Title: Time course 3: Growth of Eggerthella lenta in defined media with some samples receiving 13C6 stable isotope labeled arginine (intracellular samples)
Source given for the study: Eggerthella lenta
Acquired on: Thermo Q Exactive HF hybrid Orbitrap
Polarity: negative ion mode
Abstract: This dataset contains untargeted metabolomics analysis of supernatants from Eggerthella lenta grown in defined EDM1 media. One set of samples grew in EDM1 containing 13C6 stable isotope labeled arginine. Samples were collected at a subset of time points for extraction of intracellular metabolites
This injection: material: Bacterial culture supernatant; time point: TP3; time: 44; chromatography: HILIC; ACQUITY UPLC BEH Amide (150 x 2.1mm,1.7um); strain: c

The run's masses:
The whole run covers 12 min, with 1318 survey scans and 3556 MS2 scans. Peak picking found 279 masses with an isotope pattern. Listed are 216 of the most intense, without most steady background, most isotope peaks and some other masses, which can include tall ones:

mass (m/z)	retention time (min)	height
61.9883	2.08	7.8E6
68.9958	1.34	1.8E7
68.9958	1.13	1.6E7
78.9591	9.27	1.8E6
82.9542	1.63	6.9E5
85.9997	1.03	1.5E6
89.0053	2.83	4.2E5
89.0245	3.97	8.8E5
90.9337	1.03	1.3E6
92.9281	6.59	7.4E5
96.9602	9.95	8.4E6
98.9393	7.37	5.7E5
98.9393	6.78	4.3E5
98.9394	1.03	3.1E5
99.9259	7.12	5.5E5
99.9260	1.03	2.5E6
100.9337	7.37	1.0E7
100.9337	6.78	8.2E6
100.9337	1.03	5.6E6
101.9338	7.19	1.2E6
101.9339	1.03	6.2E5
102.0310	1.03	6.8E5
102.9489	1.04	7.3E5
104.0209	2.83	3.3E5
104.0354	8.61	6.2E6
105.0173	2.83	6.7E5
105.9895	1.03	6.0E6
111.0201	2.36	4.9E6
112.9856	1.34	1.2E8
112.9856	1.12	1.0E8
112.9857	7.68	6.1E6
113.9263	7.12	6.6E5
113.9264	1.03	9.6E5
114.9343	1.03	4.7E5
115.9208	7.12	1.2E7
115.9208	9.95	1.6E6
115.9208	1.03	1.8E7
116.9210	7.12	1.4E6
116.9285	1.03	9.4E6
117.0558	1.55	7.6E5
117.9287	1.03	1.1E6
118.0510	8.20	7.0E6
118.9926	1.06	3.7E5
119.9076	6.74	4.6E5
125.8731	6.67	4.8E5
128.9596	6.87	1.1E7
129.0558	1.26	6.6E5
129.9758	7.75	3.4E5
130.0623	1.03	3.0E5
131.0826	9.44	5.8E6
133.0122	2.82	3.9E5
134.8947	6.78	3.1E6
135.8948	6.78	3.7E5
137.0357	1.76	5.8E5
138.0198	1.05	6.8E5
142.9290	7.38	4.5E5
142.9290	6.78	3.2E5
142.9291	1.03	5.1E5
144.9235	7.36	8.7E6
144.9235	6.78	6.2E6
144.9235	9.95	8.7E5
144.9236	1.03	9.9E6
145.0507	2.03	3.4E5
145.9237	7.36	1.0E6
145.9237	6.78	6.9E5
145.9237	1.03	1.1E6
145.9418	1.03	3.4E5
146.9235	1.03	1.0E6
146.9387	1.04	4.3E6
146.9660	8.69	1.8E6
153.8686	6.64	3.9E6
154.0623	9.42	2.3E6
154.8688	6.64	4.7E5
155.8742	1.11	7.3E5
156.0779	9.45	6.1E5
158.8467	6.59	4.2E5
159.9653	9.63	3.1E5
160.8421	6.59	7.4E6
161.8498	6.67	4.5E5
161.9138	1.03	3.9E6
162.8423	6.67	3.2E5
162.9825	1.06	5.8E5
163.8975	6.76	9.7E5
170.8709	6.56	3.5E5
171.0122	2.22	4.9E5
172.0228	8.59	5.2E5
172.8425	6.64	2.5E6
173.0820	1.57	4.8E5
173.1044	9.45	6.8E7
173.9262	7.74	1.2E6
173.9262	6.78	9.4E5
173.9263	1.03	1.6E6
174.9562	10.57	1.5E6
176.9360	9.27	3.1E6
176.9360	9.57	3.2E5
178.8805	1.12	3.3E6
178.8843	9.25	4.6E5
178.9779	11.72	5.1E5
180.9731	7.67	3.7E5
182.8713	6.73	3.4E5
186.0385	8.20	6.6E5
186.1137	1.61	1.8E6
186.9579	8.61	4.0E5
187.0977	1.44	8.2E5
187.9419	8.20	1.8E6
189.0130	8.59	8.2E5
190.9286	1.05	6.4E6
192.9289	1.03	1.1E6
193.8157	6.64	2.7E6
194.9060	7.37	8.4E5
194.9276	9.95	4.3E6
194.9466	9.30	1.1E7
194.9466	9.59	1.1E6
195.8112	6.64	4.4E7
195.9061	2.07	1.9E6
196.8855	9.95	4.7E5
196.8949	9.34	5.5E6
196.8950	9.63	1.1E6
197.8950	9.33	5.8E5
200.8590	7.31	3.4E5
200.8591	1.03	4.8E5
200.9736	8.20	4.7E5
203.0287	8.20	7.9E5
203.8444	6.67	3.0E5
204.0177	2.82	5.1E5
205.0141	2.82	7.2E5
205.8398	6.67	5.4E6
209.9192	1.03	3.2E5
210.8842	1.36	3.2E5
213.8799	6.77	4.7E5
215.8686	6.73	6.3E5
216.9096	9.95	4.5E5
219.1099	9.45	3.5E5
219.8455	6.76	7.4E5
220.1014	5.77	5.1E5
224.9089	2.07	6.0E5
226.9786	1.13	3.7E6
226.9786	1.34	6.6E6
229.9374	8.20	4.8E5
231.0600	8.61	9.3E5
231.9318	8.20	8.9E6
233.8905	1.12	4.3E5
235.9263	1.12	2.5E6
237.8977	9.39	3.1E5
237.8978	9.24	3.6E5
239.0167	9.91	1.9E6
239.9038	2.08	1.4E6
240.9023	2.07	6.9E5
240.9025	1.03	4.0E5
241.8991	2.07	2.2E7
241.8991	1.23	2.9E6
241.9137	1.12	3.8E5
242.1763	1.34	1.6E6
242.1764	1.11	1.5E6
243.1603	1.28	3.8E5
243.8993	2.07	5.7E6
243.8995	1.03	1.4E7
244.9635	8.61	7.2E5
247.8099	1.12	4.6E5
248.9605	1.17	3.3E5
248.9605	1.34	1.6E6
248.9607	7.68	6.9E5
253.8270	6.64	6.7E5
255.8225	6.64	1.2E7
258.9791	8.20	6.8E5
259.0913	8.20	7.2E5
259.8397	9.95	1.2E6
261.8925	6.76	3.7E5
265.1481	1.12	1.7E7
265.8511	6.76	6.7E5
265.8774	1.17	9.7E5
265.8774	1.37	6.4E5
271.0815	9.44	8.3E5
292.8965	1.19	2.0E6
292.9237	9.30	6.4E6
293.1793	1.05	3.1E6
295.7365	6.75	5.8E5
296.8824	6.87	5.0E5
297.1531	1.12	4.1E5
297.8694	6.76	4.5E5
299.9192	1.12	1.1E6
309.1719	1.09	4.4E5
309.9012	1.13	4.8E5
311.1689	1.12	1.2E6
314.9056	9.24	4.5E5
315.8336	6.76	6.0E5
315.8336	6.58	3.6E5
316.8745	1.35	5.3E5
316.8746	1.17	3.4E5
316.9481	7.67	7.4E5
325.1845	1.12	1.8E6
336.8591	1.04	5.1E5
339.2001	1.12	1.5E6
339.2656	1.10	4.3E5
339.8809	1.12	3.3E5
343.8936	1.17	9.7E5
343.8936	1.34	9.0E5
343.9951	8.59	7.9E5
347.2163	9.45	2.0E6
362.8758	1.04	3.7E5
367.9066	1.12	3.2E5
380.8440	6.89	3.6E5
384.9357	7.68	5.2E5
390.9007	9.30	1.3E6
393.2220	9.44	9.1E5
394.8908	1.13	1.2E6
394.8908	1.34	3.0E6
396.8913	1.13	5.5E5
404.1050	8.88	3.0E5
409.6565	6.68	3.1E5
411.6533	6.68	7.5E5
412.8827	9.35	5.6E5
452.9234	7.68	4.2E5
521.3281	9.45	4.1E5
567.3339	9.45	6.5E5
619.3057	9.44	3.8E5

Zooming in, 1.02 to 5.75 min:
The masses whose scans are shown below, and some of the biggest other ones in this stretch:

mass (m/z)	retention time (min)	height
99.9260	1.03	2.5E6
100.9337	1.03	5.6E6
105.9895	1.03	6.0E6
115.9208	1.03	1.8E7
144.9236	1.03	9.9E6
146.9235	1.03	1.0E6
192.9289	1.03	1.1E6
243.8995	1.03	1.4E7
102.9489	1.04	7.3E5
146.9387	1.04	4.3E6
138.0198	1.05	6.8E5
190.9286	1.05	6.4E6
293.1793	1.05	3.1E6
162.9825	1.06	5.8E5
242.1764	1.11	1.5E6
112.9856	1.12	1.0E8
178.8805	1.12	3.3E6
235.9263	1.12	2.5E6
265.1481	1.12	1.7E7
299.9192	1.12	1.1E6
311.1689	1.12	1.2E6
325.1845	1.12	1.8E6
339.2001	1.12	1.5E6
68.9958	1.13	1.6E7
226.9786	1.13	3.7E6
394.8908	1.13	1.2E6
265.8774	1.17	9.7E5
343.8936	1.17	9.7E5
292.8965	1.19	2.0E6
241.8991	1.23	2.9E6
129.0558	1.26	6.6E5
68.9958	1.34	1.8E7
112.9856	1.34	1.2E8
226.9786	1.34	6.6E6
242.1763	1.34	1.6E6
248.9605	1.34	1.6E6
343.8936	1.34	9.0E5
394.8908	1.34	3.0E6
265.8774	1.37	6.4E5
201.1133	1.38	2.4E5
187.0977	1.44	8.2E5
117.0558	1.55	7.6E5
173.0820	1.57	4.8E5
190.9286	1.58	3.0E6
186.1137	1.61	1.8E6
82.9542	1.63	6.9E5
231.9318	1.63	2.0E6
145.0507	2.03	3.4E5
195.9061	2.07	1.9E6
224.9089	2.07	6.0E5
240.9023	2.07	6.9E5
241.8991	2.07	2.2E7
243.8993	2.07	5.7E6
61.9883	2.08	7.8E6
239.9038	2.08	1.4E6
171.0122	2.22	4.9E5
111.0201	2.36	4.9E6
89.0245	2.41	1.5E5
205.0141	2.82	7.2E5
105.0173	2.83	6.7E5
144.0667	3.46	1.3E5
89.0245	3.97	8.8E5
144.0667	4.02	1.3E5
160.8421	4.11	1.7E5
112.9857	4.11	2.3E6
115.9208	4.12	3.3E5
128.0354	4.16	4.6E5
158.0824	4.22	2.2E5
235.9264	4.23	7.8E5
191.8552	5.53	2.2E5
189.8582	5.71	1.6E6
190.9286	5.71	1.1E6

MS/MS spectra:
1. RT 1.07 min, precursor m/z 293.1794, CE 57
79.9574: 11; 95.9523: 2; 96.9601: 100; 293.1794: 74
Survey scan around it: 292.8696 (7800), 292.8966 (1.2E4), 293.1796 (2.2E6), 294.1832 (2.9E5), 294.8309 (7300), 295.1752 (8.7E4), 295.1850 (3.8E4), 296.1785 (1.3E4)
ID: C14H29O4S-; most likely C14H30O4S as [M-H]-. No structure assigned. (p = 0.98). Likely class: Organic sulfuric acids and derivatives.
Peaks:
  m/z 96.9601 HO4S- (loss of C14H28)
  m/z 293.1794 C14H29O4S- precursor

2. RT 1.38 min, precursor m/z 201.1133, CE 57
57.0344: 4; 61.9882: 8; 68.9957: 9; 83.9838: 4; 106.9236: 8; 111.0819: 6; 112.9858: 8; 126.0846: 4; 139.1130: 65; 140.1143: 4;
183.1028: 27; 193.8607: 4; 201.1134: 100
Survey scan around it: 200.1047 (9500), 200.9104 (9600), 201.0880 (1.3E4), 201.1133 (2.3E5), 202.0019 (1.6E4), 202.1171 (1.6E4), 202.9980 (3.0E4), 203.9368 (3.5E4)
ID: Ion formula C10H17O4-; adduct and structure open. (p = 1.00).
Peaks:
  m/z 57.0344 C3H5O- (loss of C7H12O3)
  m/z 111.0819 C7H11O- (loss of C3H6O3)
  m/z 139.1130 C9H15O- (loss of CH2O3)
  m/z 183.1028 C10H15O3- (loss of H2O)
  m/z 201.1134 C10H17O4- precursor

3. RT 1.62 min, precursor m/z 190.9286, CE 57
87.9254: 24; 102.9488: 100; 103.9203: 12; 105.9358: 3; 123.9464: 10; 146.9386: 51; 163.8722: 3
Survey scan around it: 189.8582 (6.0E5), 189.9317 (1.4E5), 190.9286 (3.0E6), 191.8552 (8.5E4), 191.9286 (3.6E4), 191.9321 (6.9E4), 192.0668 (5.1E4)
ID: Reads as inorganic or metal-containing ion. (p = 0.80)

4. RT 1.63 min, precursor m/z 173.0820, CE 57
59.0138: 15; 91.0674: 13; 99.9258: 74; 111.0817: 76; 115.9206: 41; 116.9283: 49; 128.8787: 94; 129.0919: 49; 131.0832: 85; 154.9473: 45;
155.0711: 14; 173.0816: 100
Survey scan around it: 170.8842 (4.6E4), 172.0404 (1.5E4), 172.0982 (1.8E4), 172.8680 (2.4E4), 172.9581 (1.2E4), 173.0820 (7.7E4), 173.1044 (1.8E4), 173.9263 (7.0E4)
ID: C8H13O4-; most likely C8H14O4 as [M-H]-. No structure assigned. Much of the strong signal is not assigned to this ion.

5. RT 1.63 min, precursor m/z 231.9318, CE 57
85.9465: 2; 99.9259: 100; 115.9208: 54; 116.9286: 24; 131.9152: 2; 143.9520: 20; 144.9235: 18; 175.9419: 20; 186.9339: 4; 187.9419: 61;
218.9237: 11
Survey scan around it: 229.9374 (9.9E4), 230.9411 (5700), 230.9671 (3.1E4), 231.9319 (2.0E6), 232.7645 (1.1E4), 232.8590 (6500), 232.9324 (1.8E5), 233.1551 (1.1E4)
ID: Reads as inorganic or metal-containing ion. (p = 0.80)

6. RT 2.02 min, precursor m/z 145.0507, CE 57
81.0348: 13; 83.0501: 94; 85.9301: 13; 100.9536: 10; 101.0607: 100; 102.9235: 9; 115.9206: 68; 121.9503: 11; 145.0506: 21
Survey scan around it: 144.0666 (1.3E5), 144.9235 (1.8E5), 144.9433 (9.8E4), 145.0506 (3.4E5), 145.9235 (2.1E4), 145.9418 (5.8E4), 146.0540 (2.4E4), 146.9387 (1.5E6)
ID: Ion formula C6H9O4-; adduct and structure open. (p = 1.00).
Peaks:
  m/z 81.0348 C5H5O- (loss of CH2O2 + H2O)
  m/z 83.0501 C5H7O- (loss of CH2O3)
  m/z 101.0607 C5H9O2- (loss of CO2)
  m/z 145.0506 C6H9O4- precursor

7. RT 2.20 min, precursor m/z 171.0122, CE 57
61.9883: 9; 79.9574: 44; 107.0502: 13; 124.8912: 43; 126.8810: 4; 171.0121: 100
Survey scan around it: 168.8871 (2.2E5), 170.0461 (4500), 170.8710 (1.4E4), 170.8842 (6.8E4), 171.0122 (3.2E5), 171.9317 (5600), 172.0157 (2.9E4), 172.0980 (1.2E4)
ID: Ion formula C7H7O3S-; adduct and structure open. (p = 1.00). Likely class: Benzene and substituted derivatives.
Peaks:
  m/z 107.0502 C7H7O- (loss of O2S)
  m/z 171.0121 C7H7O3S- precursor

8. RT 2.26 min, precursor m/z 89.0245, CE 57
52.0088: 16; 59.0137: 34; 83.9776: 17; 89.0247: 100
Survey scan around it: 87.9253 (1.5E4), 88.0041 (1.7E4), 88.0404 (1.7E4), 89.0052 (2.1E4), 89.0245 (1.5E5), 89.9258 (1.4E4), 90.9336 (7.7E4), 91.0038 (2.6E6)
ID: C3H5O3-; most likely C3H6O3 as [M-H]-. No structure assigned. (p = 0.92).
Structure candidates for C3H6O3 [M-H]-, most likely first:
  3-hydroxypropionic acid, O=C(O)CCO (36%)
  Methoxyacetic acid, COCC(=O)O (11%)
  cyclopropane-1,1,2-triol, OC1CC1(O)O (7%)
  something else (46%)
Peaks:
  m/z 59.0137 C2H3O2- (loss of CH2O)
  m/z 89.0247 C3H5O3- precursor

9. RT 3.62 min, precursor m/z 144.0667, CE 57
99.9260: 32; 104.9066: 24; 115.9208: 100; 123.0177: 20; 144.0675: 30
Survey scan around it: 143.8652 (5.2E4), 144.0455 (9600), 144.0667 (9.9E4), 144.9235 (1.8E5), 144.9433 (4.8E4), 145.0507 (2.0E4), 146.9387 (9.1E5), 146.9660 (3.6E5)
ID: Ion formula C6H10NO3-; adduct and structure open. A better scan would help confirm this. Much of the strong signal is not assigned to this ion.

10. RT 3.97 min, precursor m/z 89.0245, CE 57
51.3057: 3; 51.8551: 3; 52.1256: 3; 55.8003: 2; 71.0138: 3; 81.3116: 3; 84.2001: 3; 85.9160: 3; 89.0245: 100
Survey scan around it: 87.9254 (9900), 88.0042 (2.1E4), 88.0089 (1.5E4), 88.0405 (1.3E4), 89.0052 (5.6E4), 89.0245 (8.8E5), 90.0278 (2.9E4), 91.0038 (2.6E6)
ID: C3H5O3-; most likely C3H6O3 as [M-H]-. No structure assigned.

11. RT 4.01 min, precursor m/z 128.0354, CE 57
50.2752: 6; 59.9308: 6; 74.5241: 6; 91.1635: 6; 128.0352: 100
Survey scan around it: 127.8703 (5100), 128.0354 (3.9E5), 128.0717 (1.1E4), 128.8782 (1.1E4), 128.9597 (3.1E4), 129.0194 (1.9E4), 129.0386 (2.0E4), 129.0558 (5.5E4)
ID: Best ion formula, uncertain: C5H6NO3-. A better scan would help confirm this.

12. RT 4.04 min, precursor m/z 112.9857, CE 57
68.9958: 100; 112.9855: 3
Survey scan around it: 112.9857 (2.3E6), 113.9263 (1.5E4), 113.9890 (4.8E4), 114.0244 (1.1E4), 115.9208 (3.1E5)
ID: Tentatively Trifluoroacetic acid, O=C(O)C(F)(F)F (C2HF3O2, [M-H]-). A better scan would help confirm this. (p = 0.55).
Structure candidates for C2HF3O2 [M-H]-, most likely first:
  Trifluoroacetic acid, O=C(O)C(F)(F)F (55%)
  2,2-difluoro-2-hydroxyacetyl fluoride, O=C(F)C(O)(F)F (6%)
  difluoromethyl carbonofluoridate, O=C(F)OC(F)F (3%)
  something else (36%)
Peaks:
  m/z 68.9958 CF3- (loss of CO2)
  m/z 112.9855 C2F3O2- precursor

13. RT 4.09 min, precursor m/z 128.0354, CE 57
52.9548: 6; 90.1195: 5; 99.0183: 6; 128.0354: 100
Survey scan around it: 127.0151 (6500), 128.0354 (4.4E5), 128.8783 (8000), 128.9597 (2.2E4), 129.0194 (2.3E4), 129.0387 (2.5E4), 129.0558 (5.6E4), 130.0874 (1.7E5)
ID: Ion formula C5H6NO3-; adduct and structure open.

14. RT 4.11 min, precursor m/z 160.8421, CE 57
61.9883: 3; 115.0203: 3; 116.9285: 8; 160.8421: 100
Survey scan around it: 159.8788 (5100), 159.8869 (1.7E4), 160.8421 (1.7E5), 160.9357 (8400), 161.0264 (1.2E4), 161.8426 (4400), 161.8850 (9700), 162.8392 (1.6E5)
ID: Reads as inorganic or metal-containing ion. A better scan would help confirm this. (p = 0.78)

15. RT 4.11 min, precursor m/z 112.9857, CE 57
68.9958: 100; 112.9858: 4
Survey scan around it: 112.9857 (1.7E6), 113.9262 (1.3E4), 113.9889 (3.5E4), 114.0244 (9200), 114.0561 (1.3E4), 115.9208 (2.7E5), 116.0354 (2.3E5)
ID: [M-H]- of C2HF3O2, probably Trifluoroacetic acid, O=C(O)C(F)(F)F. A better scan would help confirm this. (p = 0.76).
Structure candidates for C2HF3O2 [M-H]-, most likely first:
  Trifluoroacetic acid, O=C(O)C(F)(F)F (76%)
  something else (24%)
Peaks:
  m/z 68.9958 CF3- (loss of CO2)
  m/z 112.9858 C2F3O2- precursor

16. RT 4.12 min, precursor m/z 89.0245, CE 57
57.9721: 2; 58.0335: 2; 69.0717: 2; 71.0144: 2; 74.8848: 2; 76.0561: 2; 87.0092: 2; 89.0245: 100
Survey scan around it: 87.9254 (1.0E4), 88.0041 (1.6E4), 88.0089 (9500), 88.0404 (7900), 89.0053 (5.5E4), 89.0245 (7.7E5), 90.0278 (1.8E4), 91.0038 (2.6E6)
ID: Ion formula C3H5O3-; adduct and structure open.

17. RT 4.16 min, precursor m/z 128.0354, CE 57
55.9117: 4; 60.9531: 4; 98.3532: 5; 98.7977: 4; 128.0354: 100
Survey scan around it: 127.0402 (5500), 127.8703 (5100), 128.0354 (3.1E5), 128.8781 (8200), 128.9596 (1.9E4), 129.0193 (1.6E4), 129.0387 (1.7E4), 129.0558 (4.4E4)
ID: Ion formula C5H6NO3-; adduct and structure open. A better scan would help confirm this.

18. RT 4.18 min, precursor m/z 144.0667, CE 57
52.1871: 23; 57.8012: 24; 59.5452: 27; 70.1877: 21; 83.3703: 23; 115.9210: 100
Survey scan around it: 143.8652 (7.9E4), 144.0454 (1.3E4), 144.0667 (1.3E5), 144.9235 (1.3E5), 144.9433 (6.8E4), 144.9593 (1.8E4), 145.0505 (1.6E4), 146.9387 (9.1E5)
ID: Ion formula C6H10NO3-; adduct and structure open. A better scan would help confirm this. Much of the strong signal is not assigned to this ion.

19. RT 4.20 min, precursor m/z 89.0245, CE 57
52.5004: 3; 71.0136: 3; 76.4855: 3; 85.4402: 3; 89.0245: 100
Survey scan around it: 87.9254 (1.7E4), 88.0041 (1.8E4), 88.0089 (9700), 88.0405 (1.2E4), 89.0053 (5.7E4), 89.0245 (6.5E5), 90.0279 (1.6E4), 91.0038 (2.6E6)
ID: Ion formula C3H5O3-; adduct and structure open. A better scan would help confirm this.

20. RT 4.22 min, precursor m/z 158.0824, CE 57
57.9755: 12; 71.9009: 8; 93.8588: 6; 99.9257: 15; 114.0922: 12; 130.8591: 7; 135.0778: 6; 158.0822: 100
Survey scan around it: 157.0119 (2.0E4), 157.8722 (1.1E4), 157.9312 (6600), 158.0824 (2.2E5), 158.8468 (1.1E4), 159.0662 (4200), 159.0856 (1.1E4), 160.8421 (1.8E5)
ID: C7H12NO3-; most likely C7H13NO3 as [M-H]-. No structure assigned.

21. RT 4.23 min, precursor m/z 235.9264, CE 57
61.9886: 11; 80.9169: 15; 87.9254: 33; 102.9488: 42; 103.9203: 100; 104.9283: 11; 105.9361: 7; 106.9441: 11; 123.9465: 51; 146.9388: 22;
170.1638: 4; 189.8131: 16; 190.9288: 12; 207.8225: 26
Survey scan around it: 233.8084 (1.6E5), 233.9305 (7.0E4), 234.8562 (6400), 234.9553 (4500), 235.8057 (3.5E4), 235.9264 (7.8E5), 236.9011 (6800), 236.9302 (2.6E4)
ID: Reads as inorganic or metal-containing ion. (p = 0.80)

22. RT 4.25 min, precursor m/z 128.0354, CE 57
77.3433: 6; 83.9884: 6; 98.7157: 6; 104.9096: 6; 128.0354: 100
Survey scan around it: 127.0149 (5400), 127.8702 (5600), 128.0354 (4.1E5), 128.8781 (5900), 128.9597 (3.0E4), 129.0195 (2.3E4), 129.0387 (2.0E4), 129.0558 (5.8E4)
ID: Ion formula C5H6NO3-; adduct and structure open. A better scan would help confirm this.

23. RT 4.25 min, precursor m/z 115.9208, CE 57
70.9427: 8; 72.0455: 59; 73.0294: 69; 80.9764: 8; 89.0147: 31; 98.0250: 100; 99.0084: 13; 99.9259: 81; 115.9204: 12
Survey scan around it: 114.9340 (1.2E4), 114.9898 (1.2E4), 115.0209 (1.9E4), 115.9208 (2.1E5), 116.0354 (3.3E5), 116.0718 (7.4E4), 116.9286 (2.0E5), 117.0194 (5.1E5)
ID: Unassigned. The spectrum may be mixed.

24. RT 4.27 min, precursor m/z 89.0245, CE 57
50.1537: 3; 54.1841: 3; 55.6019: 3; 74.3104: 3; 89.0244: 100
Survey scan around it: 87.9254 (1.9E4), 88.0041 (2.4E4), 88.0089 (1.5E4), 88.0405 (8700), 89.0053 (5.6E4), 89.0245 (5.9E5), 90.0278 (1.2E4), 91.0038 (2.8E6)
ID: Ion formula C3H5O3-; adduct and structure open. A better scan would help confirm this.

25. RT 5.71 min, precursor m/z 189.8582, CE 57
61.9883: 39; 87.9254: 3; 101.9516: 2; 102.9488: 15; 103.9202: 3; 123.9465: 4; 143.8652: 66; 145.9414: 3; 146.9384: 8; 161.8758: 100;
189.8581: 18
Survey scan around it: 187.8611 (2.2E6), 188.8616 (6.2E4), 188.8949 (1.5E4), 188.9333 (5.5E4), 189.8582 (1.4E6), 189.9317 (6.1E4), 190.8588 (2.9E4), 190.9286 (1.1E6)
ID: Reads as inorganic or metal-containing ion. (p = 0.80)

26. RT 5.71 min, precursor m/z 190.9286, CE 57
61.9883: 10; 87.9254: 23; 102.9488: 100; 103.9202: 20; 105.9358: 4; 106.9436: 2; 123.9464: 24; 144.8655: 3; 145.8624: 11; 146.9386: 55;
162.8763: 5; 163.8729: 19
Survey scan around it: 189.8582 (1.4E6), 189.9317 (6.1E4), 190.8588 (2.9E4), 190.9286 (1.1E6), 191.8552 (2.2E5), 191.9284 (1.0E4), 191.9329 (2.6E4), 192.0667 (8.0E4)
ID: Reads as inorganic or metal-containing ion. (p = 0.80)

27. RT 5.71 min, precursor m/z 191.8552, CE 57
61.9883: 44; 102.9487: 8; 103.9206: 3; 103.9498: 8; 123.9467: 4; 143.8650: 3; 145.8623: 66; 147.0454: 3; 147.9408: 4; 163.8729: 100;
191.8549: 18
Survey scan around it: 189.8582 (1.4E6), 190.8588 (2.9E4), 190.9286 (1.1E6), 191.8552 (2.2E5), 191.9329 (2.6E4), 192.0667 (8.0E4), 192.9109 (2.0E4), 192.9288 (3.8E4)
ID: Reads as inorganic or metal-containing ion. (p = 0.80)

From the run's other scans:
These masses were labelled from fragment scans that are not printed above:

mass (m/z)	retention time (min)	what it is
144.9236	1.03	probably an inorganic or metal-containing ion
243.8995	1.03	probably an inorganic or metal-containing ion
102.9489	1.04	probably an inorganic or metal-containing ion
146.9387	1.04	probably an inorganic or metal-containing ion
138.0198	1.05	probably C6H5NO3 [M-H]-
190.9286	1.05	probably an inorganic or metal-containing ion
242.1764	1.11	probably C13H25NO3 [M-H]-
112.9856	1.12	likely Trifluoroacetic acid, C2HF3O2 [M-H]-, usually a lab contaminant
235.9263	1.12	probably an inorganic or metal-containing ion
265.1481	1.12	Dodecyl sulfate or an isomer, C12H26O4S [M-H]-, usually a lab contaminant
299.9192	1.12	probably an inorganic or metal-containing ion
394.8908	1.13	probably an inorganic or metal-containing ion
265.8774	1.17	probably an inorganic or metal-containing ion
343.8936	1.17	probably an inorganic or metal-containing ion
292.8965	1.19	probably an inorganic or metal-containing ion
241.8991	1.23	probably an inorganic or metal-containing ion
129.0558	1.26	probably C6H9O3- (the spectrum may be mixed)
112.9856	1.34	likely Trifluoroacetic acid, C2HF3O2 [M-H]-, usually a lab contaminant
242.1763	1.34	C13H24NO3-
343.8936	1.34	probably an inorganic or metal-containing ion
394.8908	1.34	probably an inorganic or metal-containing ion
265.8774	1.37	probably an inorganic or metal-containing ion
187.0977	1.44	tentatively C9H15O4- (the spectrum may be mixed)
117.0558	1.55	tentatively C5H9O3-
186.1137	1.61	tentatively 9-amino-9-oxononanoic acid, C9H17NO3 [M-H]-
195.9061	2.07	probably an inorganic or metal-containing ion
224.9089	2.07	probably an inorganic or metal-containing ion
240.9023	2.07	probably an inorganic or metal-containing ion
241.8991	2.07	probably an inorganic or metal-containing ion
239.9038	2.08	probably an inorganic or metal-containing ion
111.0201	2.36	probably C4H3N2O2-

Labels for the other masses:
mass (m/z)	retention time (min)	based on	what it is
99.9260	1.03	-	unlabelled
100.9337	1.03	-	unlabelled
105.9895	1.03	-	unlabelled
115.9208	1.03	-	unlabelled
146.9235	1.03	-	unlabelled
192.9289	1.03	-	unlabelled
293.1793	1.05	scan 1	probably C14H30O4S [M-H]-
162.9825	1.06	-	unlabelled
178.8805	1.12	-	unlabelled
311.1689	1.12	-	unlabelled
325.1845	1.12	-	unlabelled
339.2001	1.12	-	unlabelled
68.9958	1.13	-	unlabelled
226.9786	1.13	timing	probably [2M-H]- of the molecule that gives 112.9856 (likely Trifluoroacetic acid), usually a lab contaminant
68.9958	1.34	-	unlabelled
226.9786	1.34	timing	probably [2M-H]- of the molecule that gives 112.9856 (likely Trifluoroacetic acid), usually a lab contaminant
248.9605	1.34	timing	probably [2M+Na-2H]- of the molecule that gives 112.9856 (likely Trifluoroacetic acid), usually a lab contaminant
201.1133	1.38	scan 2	C10H17O4-
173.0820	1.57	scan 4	probably C8H14O4 [M-H]- (the spectrum may be mixed)
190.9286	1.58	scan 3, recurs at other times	probably an inorganic or metal-containing ion (perhaps background, or a peak's tail)
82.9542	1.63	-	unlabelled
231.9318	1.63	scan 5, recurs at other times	probably an inorganic or metal-containing ion (perhaps background, or a peak's tail)
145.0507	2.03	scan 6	C6H9O4-
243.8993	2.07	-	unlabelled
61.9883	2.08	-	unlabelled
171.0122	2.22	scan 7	C7H7O3S-
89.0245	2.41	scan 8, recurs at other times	probably C3H6O3 [M-H]- (perhaps background, or a peak's tail)
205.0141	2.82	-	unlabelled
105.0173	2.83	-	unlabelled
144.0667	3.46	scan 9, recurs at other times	probably C6H10NO3- (the spectrum may be mixed) (perhaps background, or a peak's tail)
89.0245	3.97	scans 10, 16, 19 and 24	probably C3H6O3 [M-H]-
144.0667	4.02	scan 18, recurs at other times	probably C6H10NO3- (the spectrum may be mixed) (perhaps background, or a peak's tail)
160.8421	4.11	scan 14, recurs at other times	probably an inorganic or metal-containing ion (perhaps background, or a peak's tail)
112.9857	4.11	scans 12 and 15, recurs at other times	likely Trifluoroacetic acid, C2HF3O2 [M-H]-, usually a lab contaminant (perhaps background, or a peak's tail)
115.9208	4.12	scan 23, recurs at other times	unlabelled (perhaps background, or a peak's tail)
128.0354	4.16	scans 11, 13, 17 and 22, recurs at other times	tentatively C5H6NO3- (perhaps background, or a peak's tail)
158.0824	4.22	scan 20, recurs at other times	probably C7H13NO3 [M-H]- (perhaps background, or a peak's tail)
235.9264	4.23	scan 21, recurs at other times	probably an inorganic or metal-containing ion (perhaps background, or a peak's tail)
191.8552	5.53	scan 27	probably an inorganic or metal-containing ion
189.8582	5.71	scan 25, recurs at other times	probably an inorganic or metal-containing ion (perhaps background, or a peak's tail)
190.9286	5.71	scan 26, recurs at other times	probably an inorganic or metal-containing ion (perhaps background, or a peak's tail)

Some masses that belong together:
- At 1.12 min, 2 masses probably come from one molecule, likely Trifluoroacetic acid (C2HF3O2), usually a lab contaminant: 112.9856 [M-H]- and 226.9786 [2M-H]-.
- At 1.34 min, 3 masses probably come from one molecule, likely Trifluoroacetic acid (C2HF3O2), usually a lab contaminant: 112.9856 [M-H]-, 226.9786 [2M-H]- and 248.9605 [2M+Na-2H]-.